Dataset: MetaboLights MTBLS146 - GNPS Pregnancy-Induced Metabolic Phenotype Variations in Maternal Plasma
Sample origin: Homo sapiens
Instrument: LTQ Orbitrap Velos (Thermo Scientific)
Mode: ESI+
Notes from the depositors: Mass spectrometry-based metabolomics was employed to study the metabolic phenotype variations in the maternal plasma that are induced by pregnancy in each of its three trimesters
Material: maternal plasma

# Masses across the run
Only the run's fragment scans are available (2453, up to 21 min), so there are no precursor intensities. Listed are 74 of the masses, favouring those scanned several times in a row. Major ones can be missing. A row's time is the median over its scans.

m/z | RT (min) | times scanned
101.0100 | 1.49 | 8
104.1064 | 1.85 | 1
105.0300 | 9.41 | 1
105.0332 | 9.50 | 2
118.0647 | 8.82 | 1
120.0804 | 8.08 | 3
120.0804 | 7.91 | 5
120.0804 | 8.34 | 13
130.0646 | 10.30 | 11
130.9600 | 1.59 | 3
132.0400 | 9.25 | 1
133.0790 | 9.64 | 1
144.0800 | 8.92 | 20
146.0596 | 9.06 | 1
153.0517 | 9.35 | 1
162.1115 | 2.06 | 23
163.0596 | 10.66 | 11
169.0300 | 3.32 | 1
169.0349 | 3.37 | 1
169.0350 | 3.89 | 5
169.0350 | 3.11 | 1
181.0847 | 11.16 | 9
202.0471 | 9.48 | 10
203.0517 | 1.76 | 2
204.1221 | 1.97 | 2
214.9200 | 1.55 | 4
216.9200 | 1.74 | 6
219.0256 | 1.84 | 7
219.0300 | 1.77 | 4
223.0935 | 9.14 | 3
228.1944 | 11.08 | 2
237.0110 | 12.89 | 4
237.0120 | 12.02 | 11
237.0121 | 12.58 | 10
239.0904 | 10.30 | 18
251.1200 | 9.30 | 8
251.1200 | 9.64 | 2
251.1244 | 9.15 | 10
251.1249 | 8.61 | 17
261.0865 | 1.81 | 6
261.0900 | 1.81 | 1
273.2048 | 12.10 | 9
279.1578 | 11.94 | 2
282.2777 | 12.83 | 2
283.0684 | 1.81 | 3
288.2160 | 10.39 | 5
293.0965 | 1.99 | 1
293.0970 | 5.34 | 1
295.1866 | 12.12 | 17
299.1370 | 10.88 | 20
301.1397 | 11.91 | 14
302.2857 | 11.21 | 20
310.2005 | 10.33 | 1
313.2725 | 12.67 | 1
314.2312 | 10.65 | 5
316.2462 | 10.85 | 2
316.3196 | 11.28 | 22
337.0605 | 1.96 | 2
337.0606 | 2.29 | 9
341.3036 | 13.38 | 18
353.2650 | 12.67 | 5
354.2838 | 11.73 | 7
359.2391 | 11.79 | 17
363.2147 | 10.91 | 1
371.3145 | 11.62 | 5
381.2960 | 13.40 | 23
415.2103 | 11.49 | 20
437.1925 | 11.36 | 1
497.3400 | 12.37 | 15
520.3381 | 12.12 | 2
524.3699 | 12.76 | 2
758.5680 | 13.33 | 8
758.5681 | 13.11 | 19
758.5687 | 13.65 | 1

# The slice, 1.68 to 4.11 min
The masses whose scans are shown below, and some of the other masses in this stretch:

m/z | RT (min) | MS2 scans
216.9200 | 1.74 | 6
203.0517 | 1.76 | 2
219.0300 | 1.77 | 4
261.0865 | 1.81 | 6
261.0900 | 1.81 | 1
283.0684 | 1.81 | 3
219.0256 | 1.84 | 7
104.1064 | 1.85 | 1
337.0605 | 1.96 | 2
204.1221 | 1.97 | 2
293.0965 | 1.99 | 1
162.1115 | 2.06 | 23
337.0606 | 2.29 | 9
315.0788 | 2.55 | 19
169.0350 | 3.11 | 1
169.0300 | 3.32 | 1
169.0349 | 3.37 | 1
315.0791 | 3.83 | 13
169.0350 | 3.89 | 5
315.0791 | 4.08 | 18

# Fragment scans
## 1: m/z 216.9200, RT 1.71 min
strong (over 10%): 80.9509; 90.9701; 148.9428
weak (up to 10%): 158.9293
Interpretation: Likely inorganic or metal-containing ion. Confidence 0.65.

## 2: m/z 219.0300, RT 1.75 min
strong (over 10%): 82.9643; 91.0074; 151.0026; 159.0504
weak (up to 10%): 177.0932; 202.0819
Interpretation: Likely inorganic or metal-containing ion. A better scan would help confirm this. Confidence 0.78.

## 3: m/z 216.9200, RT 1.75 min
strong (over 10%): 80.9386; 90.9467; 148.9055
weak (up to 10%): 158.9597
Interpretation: Likely inorganic or metal-containing ion. Confidence 0.80.

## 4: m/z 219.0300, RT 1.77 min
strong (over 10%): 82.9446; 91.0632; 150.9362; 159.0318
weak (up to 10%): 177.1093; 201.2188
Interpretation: Likely inorganic or metal-containing ion. A better scan would help confirm this. Confidence 0.78.

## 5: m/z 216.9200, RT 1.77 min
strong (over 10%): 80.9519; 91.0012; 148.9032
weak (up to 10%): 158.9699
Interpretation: Likely inorganic or metal-containing ion. A better scan would help confirm this. Confidence 0.78.

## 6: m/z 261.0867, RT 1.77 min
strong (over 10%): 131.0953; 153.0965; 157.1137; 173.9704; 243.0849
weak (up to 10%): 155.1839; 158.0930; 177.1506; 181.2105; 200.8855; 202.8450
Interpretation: Tentative composition C8H18N2NaO4S+. A better scan would help confirm this. Much of the strong signal is not assigned to this ion.

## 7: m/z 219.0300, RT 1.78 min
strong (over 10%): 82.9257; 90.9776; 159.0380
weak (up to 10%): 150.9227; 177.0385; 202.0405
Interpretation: Likely inorganic or metal-containing ion. A better scan would help confirm this. Confidence 0.78.

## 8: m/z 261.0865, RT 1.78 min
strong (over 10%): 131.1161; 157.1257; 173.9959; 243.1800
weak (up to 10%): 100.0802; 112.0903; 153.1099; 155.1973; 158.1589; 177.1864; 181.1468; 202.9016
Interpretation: The ion is C8H18N2NaO4S+. A better scan would help confirm this. Much of the strong signal is not assigned to this ion.

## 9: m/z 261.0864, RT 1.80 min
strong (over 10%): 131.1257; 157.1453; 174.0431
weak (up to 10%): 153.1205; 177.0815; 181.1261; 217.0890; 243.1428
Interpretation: The ion is C8H18N2NaO4S+. A better scan would help confirm this. Much of the strong signal is not assigned to this ion.

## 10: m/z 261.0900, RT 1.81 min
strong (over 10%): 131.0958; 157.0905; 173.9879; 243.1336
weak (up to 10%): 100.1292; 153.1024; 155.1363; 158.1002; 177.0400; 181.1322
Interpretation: The ion is C8H18N2NaO4S+. A better scan would help confirm this.

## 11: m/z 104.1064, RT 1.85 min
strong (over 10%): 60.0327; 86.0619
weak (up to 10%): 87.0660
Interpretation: Tentative composition C5H14NO+. A better scan would help confirm this. Much of the strong signal is not assigned to this ion.

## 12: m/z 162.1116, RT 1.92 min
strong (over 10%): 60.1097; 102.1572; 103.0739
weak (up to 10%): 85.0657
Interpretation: Tentative composition C7H16NO3+. A better scan would help confirm this. Much of the strong signal is not assigned to this ion.

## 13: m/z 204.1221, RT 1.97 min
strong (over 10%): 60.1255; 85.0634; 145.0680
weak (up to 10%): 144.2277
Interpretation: The ion is C9H18NO4+. A better scan would help confirm this. Confidence 0.95.
Assigned peaks:
85.0634 C5H9O+

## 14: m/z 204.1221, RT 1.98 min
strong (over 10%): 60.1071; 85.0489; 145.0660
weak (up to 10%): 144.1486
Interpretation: The ion is C9H18NO4+. A better scan would help confirm this. Much of the strong signal is not assigned to this ion.

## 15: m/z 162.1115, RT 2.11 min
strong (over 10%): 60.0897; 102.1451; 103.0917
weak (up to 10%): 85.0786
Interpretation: The ion is C7H16NO3+. A better scan would help confirm this. Much of the strong signal is not assigned to this ion.

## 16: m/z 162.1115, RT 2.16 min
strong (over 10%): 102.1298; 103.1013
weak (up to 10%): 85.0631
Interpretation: Tentative composition C7H16NO3+. A better scan would help confirm this. Much of the strong signal is not assigned to this ion.

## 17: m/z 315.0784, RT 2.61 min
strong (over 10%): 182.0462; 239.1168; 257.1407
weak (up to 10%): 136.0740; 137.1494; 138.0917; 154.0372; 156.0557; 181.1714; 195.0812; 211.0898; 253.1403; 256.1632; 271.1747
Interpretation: Tentative composition C10H16N2NaO8+. A better scan would help confirm this. Much of the strong signal is not assigned to this ion.

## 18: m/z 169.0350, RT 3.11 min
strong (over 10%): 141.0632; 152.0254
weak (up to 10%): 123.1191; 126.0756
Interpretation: Tentative composition C5H5N4O3+. A better scan would help confirm this. Much of the strong signal is not assigned to this ion.

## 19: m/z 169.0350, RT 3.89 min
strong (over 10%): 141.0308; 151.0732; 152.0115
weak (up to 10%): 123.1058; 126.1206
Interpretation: Tentative composition C5H5N4O3+. A better scan would help confirm this.

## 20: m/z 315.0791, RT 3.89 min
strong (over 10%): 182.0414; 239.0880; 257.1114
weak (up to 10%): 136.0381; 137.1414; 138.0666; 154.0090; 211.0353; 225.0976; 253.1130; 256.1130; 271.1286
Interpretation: Tentative composition C10H16N2NaO8+. Much of the strong signal is not assigned to this ion.

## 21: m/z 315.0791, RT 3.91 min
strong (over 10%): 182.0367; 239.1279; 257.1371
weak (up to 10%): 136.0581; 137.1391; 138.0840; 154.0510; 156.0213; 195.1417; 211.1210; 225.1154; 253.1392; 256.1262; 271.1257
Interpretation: Tentative composition C10H16N2NaO8+. A better scan would help confirm this. Much of the strong signal is not assigned to this ion.

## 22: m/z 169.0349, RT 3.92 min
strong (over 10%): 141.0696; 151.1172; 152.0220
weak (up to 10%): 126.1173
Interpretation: Tentative composition C5H5N4O3+. A better scan would help confirm this. Much of the strong signal is not assigned to this ion.

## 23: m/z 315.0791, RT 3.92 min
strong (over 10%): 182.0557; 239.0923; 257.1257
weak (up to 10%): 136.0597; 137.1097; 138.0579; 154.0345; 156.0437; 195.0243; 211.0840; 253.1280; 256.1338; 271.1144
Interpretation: The ion is C10H16N2NaO8+. A better scan would help confirm this. Much of the strong signal is not assigned to this ion.

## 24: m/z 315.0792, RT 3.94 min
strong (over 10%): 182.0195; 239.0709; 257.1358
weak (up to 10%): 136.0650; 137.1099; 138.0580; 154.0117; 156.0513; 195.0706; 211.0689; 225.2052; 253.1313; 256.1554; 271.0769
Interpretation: The ion is C10H16N2NaO8+. A better scan would help confirm this. Much of the strong signal is not assigned to this ion.

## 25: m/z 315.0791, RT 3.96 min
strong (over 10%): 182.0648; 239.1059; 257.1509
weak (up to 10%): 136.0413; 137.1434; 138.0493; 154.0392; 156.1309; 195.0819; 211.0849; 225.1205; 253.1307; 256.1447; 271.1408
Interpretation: The ion is C10H16N2NaO8+. A better scan would help confirm this. Much of the strong signal is not assigned to this ion.

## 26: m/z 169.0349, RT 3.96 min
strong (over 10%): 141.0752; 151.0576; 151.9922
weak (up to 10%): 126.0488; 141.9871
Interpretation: The ion is C5H5N4O3+. A better scan would help confirm this. Much of the strong signal is not assigned to this ion.

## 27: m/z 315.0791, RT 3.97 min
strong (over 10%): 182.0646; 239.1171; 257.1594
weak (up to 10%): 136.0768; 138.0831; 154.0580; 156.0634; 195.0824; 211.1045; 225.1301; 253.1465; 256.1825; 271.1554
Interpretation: The ion is C10H16N2NaO8+. A better scan would help confirm this. Much of the strong signal is not assigned to this ion.

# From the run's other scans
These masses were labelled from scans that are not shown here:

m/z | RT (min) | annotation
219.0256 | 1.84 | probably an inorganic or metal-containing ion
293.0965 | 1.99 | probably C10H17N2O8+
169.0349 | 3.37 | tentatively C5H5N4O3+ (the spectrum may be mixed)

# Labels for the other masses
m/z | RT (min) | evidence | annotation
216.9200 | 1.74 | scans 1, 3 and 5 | probably an inorganic or metal-containing ion
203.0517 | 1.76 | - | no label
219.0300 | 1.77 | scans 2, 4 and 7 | probably an inorganic or metal-containing ion
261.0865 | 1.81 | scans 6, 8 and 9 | tentatively C8H18N2NaO4S+ (the spectrum may be mixed)
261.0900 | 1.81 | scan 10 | probably C8H18N2NaO4S+
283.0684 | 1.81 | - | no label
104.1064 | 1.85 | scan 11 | tentatively C5H14NO+ (the spectrum may be mixed)
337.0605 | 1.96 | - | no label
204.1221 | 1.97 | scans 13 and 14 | probably C9H18NO4+
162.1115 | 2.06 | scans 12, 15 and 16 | tentatively C7H16NO3+ (the spectrum may be mixed)
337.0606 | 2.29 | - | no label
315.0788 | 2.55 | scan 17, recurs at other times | tentatively C10H16N2NaO8+ (the spectrum may be mixed) (perhaps background, or a peak's tail)
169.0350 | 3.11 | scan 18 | tentatively C5H5N4O3+ (the spectrum may be mixed)
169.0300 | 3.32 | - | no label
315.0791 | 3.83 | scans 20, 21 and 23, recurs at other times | tentatively C10H16N2NaO8+ (the spectrum may be mixed) (perhaps background, or a peak's tail)
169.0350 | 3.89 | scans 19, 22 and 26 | tentatively C5H5N4O3+
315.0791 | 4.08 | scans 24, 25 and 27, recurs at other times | probably C10H16N2NaO8+ (the spectrum may be mixed) (perhaps background, or a peak's tail)